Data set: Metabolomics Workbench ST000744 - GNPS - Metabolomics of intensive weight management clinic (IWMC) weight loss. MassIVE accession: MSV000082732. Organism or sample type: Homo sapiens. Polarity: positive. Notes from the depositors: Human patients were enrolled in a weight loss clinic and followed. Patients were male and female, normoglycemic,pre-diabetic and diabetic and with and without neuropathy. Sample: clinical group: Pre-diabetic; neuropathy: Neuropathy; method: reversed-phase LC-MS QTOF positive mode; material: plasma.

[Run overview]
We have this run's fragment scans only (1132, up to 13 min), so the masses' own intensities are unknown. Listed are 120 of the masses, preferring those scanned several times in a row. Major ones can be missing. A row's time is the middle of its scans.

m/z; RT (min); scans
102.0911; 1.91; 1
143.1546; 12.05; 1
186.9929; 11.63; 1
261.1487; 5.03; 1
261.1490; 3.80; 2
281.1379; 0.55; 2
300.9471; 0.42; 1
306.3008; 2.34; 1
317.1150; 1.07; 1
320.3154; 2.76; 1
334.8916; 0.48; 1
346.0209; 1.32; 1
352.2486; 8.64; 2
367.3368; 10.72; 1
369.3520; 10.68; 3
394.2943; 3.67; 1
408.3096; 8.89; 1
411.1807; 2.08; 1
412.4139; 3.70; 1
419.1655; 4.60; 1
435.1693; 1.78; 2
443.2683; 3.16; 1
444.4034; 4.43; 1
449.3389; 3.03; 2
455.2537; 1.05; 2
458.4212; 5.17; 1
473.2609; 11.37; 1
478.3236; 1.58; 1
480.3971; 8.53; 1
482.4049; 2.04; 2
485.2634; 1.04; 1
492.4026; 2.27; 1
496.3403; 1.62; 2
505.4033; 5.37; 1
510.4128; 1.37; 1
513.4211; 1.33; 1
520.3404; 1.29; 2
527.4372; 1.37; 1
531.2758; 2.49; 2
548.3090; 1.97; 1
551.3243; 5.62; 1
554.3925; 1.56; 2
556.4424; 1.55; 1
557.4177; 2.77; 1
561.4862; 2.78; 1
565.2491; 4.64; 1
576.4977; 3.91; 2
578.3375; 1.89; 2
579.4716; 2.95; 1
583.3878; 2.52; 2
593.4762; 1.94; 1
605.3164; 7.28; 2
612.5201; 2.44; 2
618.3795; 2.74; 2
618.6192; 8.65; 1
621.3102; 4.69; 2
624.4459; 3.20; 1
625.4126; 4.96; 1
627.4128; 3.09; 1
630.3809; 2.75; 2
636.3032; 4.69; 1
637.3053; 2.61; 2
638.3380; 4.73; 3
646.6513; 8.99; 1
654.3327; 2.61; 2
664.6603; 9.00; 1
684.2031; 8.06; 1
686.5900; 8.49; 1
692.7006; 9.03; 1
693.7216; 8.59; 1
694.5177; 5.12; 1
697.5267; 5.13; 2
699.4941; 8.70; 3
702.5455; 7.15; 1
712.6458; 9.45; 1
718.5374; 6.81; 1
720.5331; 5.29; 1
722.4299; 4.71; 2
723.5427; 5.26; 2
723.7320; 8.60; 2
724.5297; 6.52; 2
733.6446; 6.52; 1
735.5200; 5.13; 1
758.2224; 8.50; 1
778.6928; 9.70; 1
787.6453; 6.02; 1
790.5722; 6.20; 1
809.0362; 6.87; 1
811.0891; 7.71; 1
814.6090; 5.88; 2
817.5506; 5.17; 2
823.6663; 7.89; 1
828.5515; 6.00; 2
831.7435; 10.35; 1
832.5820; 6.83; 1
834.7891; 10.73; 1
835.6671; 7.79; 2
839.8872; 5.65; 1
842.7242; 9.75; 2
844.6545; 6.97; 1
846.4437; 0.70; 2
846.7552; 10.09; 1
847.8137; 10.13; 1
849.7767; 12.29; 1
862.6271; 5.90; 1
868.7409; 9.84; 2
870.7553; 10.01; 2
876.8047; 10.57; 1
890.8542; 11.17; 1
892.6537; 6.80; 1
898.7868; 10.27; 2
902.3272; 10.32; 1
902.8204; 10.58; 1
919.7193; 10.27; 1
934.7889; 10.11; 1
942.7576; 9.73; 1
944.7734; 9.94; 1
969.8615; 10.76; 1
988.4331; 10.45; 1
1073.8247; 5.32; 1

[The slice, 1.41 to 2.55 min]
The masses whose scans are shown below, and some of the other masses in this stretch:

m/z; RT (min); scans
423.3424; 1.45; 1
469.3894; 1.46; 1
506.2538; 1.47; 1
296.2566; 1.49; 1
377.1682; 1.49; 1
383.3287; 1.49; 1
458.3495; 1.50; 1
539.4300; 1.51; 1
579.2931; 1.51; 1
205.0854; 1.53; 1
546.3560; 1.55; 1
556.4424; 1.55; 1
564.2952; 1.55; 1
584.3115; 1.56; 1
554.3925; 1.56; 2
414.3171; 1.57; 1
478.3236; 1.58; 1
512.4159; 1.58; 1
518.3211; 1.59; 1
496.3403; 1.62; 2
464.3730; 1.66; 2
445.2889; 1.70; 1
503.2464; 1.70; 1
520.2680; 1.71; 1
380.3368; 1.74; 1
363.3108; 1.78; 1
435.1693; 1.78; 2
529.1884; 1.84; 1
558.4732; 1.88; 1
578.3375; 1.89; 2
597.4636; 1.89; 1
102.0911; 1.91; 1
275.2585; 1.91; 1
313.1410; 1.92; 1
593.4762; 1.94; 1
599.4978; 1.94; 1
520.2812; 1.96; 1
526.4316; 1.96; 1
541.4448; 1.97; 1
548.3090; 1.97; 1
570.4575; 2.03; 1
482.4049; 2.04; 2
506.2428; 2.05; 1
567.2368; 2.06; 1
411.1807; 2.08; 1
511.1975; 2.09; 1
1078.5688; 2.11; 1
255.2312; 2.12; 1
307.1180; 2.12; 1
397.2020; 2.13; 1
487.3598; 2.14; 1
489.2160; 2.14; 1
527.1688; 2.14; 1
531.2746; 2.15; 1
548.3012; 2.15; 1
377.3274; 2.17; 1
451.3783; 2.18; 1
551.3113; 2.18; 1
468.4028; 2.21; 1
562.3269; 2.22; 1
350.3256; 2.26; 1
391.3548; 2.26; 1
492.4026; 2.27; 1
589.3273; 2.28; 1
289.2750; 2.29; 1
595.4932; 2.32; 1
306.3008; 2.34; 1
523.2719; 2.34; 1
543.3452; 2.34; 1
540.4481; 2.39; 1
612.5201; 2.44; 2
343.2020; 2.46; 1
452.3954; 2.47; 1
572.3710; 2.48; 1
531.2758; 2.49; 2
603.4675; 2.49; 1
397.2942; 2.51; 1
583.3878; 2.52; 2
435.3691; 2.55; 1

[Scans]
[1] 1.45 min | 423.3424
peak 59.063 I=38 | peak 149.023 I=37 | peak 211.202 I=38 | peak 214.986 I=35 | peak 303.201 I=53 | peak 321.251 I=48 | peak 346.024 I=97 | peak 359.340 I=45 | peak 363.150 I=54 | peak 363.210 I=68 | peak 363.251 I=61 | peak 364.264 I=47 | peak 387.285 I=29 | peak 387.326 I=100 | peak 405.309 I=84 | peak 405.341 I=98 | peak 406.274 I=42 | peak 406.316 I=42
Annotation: Losses from the precursor: NH3 to 406.316. No confident formula. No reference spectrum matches.

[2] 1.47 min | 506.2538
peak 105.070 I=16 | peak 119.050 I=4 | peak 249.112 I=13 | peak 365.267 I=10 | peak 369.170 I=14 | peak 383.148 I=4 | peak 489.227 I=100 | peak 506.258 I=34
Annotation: Best ion formula, uncertain: C30H36NO6+.
Annotated peaks:
m/z 105.070 C8H9+
m/z 249.112 C14H17O4+
m/z 369.170 C22H25O5+
m/z 383.148 C22H23O6+
m/z 489.227 C30H33O6+ (NH3 lost)
m/z 506.258 precursor

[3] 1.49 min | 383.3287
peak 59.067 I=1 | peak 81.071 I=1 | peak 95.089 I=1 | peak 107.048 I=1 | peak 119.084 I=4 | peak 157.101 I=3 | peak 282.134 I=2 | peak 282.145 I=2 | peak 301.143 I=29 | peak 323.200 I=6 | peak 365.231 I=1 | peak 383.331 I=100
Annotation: Best ion formula, uncertain: C27H43O+. This spectrum alone may not be enough to confirm it.

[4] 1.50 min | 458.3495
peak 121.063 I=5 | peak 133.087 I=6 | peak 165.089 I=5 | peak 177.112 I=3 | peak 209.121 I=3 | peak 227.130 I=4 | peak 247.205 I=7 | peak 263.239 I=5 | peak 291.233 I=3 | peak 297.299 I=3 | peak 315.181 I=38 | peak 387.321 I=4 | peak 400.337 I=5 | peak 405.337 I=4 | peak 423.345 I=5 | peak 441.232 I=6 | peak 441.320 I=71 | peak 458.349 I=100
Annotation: Ion C25H48NO6+, likely [M+NH4]+ of C25H44O6; structure open.
Annotated peaks:
m/z 165.089 C10H13O2+
m/z 247.205 C17H27O+
m/z 315.181 C16H27O6+
m/z 441.320 C25H45O6+ (NH3 lost)
m/z 458.349 precursor
Chance of each structure for C25H44O6 [M+NH4]+:
50% CCCCCCC(C)(C)c1ccc(OCCOCCOCCOCCOCCO)cc1
6% CCCCCCCCCc1ccc(OCCOCCOCCOCCOCCO)cc1
4% CCC(C)CCC(CC)c1ccc(OCCOCCOCCOCCOCCO)cc1
4% CCCCCC(C)(CC)c1ccc(OCCOCCOCCOCCOCCO)cc1
36% other

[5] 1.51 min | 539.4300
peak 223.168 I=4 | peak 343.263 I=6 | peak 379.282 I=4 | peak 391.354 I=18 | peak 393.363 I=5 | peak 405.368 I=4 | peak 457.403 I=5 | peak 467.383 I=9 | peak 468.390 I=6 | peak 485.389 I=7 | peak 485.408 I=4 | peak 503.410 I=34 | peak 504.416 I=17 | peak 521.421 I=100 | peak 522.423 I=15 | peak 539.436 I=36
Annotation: Ion C32H59O6+, likely [M+H]+ of C32H58O6; structure open.
Annotated peaks:
m/z 391.354 C26H47O2+
m/z 457.403 C31H53O2+
m/z 503.410 C32H55O4+ (2 H2O lost)
m/z 504.416 C32H56O4+•
m/z 521.421 C32H57O5+ (H2O lost)
Chance of each structure for C32H58O6 [M+H]+:
11% 13,20-dioxodotriacontanedioic acid, O=C(O)CCCCCCCCCCCC(=O)CCCCCCC(=O)CCCCCCCCCCCC(=O)O
89% other

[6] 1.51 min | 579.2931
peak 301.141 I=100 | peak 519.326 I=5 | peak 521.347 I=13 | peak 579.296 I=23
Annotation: Composition C32H44NaO8+; not identified further. This scan alone may not settle the call.

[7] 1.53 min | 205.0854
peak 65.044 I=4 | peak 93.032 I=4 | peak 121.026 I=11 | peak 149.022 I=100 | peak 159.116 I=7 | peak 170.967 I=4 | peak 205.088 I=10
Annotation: Tentatively Monobutyl phthalate, CCCCOC(=O)c1ccccc1C(=O)O (C12H14O4, [M+H-H2O]+). This scan alone may not settle the call.
Annotated peaks:
m/z 149.022 C8H5O3+ (C4H8 lost)
m/z 205.088 precursor
Chance of each structure for C12H14O4 [M+H-H2O]+:
53% Monobutyl phthalate, CCCCOC(=O)c1ccccc1C(=O)O
47% other

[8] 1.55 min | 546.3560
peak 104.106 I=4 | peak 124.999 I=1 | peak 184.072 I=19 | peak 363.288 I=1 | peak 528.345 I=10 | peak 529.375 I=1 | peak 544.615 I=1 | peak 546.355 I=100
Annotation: lysophosphatidylcholine; LPC 20:3; C28H52NO7P; [M+H]+. Double-bond position and branching are not determined.
Annotated peaks:
m/z 104.106 C5H14NO+
m/z 124.999 C2H6O4P+
m/z 184.072 C5H15NO4P+
m/z 528.345 C28H51NO6P+ (H2O lost)
m/z 546.355 precursor

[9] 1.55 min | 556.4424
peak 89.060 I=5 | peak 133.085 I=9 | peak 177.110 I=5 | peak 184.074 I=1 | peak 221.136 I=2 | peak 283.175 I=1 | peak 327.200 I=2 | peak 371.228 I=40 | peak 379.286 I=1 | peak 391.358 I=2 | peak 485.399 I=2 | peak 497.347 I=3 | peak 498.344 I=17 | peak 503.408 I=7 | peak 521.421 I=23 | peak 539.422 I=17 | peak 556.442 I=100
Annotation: [M+NH4]+ of C28H58O9; a weak lead is Octaethylene glycol monododecyl ether, CCCCCCCCCCCCOCCOCCOCCOCCOCCOCCOCCOCCO or something close to it.

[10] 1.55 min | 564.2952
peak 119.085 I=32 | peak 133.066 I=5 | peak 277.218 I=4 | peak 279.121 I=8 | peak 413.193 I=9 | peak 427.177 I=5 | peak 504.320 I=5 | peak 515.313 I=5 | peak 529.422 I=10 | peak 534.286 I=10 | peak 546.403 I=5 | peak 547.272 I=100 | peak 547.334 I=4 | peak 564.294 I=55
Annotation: Best ion formula, uncertain: C33H42NO7+.
Annotated peaks:
m/z 119.085 C9H11+
m/z 133.066 C9H9O+
m/z 277.218 C18H29O2+
m/z 279.121 C15H19O5+
m/z 413.193 C24H29O6+
m/z 427.177 C24H27O7+
m/z 534.286 C32H40NO6+ (CH2O lost)
m/z 547.272 C33H39O7+ (NH3 lost)
m/z 564.294 precursor

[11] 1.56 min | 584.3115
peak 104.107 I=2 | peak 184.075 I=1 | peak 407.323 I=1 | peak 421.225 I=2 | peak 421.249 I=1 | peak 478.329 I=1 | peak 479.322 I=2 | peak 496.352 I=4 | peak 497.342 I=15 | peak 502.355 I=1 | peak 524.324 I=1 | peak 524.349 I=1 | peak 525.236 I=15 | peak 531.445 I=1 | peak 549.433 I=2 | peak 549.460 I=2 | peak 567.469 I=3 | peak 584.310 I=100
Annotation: Comes out with scan 8, and together they fit one molecule, C28H52NO7P, as [M+H]+ there and [M+K]+ here. A weak lead: LPC 20:3, C28H52NO7P, [M+K]+. This ion alone may not settle the call.
Annotated peaks:
m/z 104.107 C5H14NO+
m/z 184.075 C12H10NO+
m/z 421.225 C22H39KO3P+
m/z 497.342 C28H50O5P+ (H2KNO2 lost)
m/z 525.236 C25H43KO7P+ (C3H9N lost)
m/z 584.310 precursor

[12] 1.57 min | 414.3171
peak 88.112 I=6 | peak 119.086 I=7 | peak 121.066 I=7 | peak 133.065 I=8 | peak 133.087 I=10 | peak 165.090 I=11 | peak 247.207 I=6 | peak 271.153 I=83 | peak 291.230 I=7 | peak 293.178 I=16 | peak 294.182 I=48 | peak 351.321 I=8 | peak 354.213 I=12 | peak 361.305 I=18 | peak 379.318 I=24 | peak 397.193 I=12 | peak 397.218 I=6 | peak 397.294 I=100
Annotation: Small ions: 119.086 C9H11+, 88.112 C5H14N+. No confident formula. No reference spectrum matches.

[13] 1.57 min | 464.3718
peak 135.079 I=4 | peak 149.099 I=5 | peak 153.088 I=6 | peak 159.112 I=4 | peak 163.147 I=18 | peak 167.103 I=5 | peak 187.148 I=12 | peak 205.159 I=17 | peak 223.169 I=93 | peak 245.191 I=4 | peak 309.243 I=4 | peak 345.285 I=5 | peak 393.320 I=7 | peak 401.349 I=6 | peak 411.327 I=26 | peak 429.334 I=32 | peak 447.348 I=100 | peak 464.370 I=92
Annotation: Ion C28H50NO4+, likely [M+NH4]+ of C28H46O4; structure open.
Annotated peaks:
m/z 163.147 C12H19+
m/z 187.148 C14H19+
m/z 205.159 C14H21O+
m/z 223.169 C14H23O2+
m/z 245.191 C17H25O+
m/z 309.243 C19H33O3+
m/z 411.327 C28H43O2+ (2 H2O + NH3 lost)
m/z 429.334 C28H45O3+ (H2O + NH3 lost)
m/z 447.348 C28H47O4+ (NH3 lost)
m/z 464.370 precursor

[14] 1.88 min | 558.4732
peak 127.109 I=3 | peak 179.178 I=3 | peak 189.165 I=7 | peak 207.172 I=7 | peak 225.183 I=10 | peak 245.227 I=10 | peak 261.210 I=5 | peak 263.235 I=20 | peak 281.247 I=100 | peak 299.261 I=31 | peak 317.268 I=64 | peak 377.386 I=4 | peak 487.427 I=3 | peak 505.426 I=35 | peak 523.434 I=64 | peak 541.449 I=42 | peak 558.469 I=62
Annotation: Best ion formula, uncertain: C32H64NO6+.
Annotated peaks:
m/z 189.165 C14H21+
m/z 207.172 C14H23O+
m/z 225.183 C14H25O2+
m/z 245.227 C18H29+
m/z 263.235 C18H31O+
m/z 281.247 C18H33O2+
m/z 299.261 C21H33N+•
m/z 317.268 C18H37O4+
m/z 505.426 C32H57O4+ (2 H2O + NH3 lost)
m/z 523.434 C32H59O5+ (H2O + NH3 lost)
m/z 541.449 C32H61O6+ (NH3 lost)
m/z 558.469 precursor

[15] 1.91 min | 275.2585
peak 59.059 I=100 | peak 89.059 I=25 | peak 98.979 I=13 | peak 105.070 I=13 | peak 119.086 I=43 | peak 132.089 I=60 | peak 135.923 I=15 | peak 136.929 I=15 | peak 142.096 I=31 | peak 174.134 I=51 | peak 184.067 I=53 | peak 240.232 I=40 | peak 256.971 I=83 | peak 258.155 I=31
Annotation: Small ions: 89.059 C4H9O2+. No confident formula. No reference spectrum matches.

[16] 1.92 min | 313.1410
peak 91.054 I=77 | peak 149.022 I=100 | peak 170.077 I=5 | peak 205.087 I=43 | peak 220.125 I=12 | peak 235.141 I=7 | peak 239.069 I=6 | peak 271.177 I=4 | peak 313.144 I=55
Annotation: Benzyl butyl phthalate, CCCCOC(=O)c1ccccc1C(=O)OCc1ccccc1 or a close isomer (C19H20O4, [M+H]+).
Annotated peaks:
m/z 91.054 C7H7+
m/z 149.022 C8H5O3+
m/z 220.125 C17H16+•
m/z 239.069 C15H11O3+ (C4H10O lost)
m/z 313.144 precursor
Chance of each structure for C19H20O4 [M+H]+:
45% Benzyl butyl phthalate, CCCCOC(=O)c1ccccc1C(=O)OCc1ccccc1
55% other

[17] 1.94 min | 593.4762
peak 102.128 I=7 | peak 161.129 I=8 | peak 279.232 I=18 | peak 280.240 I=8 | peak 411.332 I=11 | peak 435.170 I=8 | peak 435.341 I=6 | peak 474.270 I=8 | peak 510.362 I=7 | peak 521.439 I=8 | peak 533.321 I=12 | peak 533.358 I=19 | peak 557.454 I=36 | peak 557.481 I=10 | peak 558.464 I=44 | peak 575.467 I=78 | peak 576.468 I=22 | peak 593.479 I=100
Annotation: Composition C36H65O6+; not identified further.
Annotated peaks:
m/z 279.232 C18H31O2+
m/z 557.454 C36H61O4+ (2 H2O lost)
m/z 558.464 C36H62O4+•
m/z 575.467 C36H63O5+ (H2O lost)
m/z 593.479 precursor

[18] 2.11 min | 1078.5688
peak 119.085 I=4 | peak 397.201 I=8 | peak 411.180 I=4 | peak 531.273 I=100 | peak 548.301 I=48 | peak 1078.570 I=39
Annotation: Best ion formula, uncertain: C66H80NO12+. This ion alone may not settle the call. Much of the strong signal is not assigned to this ion.

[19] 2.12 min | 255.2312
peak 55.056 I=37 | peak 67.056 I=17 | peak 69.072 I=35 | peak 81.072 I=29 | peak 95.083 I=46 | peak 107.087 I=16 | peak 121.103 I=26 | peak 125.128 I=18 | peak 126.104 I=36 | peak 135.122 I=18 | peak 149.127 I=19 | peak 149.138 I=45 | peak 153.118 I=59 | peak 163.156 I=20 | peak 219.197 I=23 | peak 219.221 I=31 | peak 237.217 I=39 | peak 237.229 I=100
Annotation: Best ion formula, uncertain: C16H31O2+.

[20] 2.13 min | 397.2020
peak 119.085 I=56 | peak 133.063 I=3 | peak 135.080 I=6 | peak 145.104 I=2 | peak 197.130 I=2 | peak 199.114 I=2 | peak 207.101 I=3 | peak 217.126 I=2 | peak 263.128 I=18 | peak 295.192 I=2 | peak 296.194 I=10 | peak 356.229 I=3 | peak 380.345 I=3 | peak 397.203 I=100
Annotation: Best ion formula, uncertain: C24H29O5+.
Annotated peaks:
m/z 119.085 C9H11+
m/z 135.080 C9H11O+
m/z 207.101 C12H15O3+
m/z 263.128 C15H19O4+
m/z 397.203 precursor
Chance of each structure for C24H30O6 [M+H-H2O]+:
17% Dimethyldibenzylidene sorbitol, Cc1ccc(C2OC3COC(c4ccc(C)c(C)c4)OC3C(C(O)CO)O2)cc1C
83% other

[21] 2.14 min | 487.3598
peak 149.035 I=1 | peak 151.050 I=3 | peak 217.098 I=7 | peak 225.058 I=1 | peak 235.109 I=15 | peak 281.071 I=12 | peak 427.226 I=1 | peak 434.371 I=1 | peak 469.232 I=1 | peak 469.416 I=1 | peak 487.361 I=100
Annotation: Composition C25H52NaO7+; not identified further. This ion alone may not settle the call.

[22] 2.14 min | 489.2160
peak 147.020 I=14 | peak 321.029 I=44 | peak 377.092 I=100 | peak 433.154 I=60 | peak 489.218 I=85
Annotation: Best ion formula, uncertain: C23H39O7P2+. This ion alone may not settle the call.
Annotated peaks:
m/z 147.020 C5H8O3P+
m/z 321.029 C11H15O7P2+
m/z 377.092 C15H23O7P2+
m/z 433.154 C19H31O7P2+ (C4H8 lost)
m/z 489.218 precursor

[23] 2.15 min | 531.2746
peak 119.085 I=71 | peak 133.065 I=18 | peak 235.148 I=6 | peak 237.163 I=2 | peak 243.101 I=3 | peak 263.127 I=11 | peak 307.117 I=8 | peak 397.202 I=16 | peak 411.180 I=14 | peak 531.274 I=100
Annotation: Best ion formula, uncertain: C33H39O6+. This ion alone may not settle the call.
Annotated peaks:
m/z 119.085 C9H11+
m/z 133.065 C9H9O+
m/z 235.148 C18H19+
m/z 243.101 C15H15O3+
m/z 263.127 C15H19O4+
m/z 307.117 C16H19O6+
m/z 397.202 C24H29O5+
m/z 411.180 C24H27O6+
m/z 531.274 precursor

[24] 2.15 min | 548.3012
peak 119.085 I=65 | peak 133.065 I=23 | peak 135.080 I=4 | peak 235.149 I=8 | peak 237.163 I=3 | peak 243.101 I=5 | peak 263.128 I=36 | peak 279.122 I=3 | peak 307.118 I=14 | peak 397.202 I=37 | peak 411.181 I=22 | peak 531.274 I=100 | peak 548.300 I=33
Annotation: Best ion formula, uncertain: C33H42NO6+.
Annotated peaks:
m/z 119.085 C9H11+
m/z 133.065 C9H9O+
m/z 235.149 C18H19+
m/z 243.101 C15H15O3+
m/z 263.128 C15H19O4+
m/z 307.118 C16H19O6+
m/z 411.181 C24H27O6+
m/z 531.274 C33H39O6+ (NH3 lost)
m/z 548.300 precursor

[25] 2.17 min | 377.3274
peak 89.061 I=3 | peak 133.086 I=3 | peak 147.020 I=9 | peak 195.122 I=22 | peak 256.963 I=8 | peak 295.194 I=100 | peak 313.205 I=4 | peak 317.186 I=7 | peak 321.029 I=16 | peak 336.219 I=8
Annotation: Best ion formula, uncertain: C21H45O5+. This scan alone may not settle the call.

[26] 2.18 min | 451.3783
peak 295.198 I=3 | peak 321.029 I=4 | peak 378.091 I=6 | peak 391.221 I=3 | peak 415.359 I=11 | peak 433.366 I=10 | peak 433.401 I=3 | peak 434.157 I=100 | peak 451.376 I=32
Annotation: Best ion formula, uncertain: C28H51O4+. This scan alone may not settle the call. Much of the strong signal is not assigned to this ion.

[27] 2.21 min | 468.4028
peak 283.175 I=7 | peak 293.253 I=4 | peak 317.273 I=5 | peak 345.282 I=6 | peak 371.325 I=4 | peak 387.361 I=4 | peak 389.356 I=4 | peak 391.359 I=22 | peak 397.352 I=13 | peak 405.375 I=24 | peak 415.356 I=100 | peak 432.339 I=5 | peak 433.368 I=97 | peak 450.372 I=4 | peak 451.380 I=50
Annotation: Candidate ion formulas, none certain: C28H54NO4+ 0.88. Under C28H54NO4+: fragments: 451.380 C28H51O4+, 433.368 C28H49O3+, 415.356 C28H47O2+, 391.359 C26H47O2+, 387.361 C27H47O+. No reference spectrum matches.

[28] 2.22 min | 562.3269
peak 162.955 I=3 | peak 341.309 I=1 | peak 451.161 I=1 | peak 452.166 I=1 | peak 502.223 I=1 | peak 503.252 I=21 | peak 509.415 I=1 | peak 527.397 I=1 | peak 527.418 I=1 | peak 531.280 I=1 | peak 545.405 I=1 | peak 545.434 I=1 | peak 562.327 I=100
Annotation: Ion C26H54KNO7P+, likely [M+K]+ of C26H54NO7P; structure open.
Annotated peaks:
m/z 162.955 C2H5KO4P+
m/z 503.252 C23H45KO7P+ (C3H9N lost)
m/z 531.280 C25H49KO7P+ (CH5N lost)
m/z 562.327 precursor

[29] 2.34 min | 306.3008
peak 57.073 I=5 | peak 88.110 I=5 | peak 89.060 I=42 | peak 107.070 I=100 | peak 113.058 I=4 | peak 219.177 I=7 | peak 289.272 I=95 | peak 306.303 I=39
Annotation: Ion C17H40NO3+, likely [M+NH4]+ of C17H36O3; structure open. Likely class: Organooxygen compounds.
Annotated peaks:
m/z 107.070 C4H11O3+
m/z 289.272 C17H37O3+ (NH3 lost)
m/z 306.303 precursor
Chance of each structure for C17H36O3 [M+NH4]+:
44% 2-(2-tridecoxyethoxy)ethanol, CCCCCCCCCCCCCOCCOCCO
3% 2-[2-(11-methyldodecoxy)ethoxy]ethanol, CC(C)CCCCCCCCCCOCCOCCO
53% other

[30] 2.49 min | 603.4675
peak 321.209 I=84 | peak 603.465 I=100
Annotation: Candidate ion formulas, none certain: C36H64N2O3P+ 0.08. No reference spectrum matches.

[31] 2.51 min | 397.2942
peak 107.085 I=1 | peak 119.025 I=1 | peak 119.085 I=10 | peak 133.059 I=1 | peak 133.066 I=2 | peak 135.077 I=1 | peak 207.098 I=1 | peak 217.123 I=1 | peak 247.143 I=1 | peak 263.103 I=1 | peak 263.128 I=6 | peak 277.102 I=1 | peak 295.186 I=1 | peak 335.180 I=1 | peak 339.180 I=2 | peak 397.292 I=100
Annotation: Ion C21H42NaO5+, likely [M+Na]+ of C21H42O5; structure open. This ion alone may not settle the call.
Annotated peaks:
m/z 107.085 C8H11+
m/z 119.085 C9H11+
m/z 135.077 C7H12NaO+
m/z 295.186 C15H28NaO4+
m/z 397.292 precursor

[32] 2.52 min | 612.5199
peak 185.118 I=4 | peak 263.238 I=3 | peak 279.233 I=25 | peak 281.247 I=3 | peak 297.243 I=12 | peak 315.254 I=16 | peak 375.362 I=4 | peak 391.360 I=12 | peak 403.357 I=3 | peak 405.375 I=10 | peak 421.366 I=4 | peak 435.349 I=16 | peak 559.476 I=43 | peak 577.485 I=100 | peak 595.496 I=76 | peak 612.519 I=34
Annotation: Composition C36H70NO6+; not identified further.
Annotated peaks:
m/z 279.233 C18H31O2+
m/z 297.243 C18H33O3+
m/z 315.254 C18H35O4+
m/z 405.375 C27H49O2+
m/z 421.366 C27H49O3+
m/z 577.485 C36H65O5+ (H2O + NH3 lost)
m/z 595.496 C36H67O6+ (NH3 lost)
m/z 612.519 precursor

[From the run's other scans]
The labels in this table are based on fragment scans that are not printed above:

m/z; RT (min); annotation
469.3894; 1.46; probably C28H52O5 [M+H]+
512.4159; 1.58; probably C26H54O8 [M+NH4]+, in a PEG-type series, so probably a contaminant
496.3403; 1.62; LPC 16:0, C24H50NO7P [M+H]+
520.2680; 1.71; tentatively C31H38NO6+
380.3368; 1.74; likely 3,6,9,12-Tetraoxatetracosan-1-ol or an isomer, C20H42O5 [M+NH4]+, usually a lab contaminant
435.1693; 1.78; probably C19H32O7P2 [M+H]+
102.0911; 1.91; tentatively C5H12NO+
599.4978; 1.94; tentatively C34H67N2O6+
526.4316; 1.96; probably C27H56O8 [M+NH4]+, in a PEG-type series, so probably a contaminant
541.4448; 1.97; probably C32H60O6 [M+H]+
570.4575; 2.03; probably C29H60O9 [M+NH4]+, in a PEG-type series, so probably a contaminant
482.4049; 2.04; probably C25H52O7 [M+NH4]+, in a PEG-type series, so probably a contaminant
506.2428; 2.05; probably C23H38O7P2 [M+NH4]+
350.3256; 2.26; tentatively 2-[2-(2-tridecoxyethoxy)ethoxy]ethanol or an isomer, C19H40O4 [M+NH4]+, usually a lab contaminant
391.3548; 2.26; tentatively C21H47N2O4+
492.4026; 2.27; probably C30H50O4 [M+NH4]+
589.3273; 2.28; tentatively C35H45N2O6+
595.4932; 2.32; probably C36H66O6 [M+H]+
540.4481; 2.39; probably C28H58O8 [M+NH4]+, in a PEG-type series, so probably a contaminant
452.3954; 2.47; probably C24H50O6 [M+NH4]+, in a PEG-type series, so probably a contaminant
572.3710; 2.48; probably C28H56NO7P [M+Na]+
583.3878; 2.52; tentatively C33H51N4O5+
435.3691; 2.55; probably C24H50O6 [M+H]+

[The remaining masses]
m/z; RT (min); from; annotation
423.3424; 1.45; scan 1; unassigned
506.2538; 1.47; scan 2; tentatively C30H36NO6+
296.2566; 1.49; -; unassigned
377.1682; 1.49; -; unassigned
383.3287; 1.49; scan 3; tentatively C27H43O+
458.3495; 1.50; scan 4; probably C25H44O6 [M+NH4]+
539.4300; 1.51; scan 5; probably C32H58O6 [M+H]+
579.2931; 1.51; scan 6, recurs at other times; probably C32H44NaO8+ (perhaps background, or a peak's tail)
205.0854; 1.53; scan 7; tentatively Monobutyl phthalate, C12H14O4 [M+H-H2O]+, usually a lab contaminant
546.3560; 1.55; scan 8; LPC 20:3, C28H52NO7P [M+H]+
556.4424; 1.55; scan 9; tentatively Octaethylene glycol monododecyl ether or an isomer, C28H58O9 [M+NH4]+, usually a lab contaminant
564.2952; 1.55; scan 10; tentatively C33H42NO7+
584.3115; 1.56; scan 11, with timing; probably [M+K]+ of the molecule that gives 546.3560 (LPC 20:3)
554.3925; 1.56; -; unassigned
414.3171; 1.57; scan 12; unassigned
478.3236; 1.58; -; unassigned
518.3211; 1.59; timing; probably [M+Na]+ of the molecule that gives 496.3403 (LPC 16:0)
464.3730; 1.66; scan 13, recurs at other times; probably C28H46O4 [M+NH4]+ (perhaps background, or a peak's tail)
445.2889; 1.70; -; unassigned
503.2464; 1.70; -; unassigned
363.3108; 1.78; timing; probably [M+H]+ of the molecule that gives 380.3368 (likely 3,6,9,12-Tetraoxatetracosan-1-ol or an isomer), usually a lab contaminant
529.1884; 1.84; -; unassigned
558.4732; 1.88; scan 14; tentatively C32H64NO6+
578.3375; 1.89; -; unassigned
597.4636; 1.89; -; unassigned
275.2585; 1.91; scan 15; unassigned
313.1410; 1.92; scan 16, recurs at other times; Benzyl butyl phthalate or an isomer, C19H20O4 [M+H]+, usually a lab contaminant (perhaps background, or a peak's tail)
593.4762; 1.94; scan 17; C36H65O6+
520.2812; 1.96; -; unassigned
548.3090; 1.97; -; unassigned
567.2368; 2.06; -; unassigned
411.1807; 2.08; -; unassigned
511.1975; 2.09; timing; probably [M+Na]+ of the molecule that gives 506.2428 (C23H38O7P2)
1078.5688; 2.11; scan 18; tentatively C66H80NO12+ (the spectrum may be mixed)
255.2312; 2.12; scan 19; tentatively C16H31O2+
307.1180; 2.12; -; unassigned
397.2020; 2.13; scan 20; tentatively C24H29O5+
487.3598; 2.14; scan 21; probably C25H52NaO7+
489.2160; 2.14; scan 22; tentatively C23H39O7P2+
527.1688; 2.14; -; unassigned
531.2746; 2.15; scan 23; tentatively C33H39O6+
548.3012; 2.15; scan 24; tentatively C33H42NO6+
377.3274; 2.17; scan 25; tentatively C21H45O5+
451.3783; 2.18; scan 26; tentatively C28H51O4+ (the spectrum may be mixed)
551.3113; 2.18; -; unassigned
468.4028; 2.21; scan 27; unassigned
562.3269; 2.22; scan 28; probably C26H54NO7P [M+K]+
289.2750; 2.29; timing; probably [M+H]+ of the molecule that gives 306.3008 (C17H36O3), in a PEG-type series, so probably a contaminant
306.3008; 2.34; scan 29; probably C17H36O3 [M+NH4]+, in a PEG-type series, so probably a contaminant
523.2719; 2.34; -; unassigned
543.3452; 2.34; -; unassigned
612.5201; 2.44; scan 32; C36H70NO6+
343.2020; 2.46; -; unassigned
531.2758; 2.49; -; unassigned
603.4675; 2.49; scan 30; unassigned
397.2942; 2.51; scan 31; probably C21H42O5 [M+Na]+

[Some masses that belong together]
- At 1.55 min, 2 masses probably come from one molecule, LPC 20:3 (C28H52NO7P): 546.3560 [M+H]+ and 584.3115 [M+K]+.
- At 1.62 min, 2 masses probably come from one molecule, LPC 16:0 (C24H50NO7P): 496.3403 [M+H]+ and 518.3211 [M+Na]+.
- At 1.74 min, 2 masses probably come from one molecule, likely 3,6,9,12-Tetraoxatetracosan-1-ol or an isomer (C20H42O5), usually a lab contaminant: 380.3368 [M+NH4]+ and 363.3108 [M+H]+.
- At 2.05 min, 2 masses probably come from one molecule, C23H38O7P2: 506.2428 [M+NH4]+ and 511.1975 [M+Na]+.
- At 2.34 min, 2 masses probably come from one molecule, C17H36O3, in a PEG-type series, so probably a contaminant: 306.3008 [M+NH4]+ and 289.2750 [M+H]+.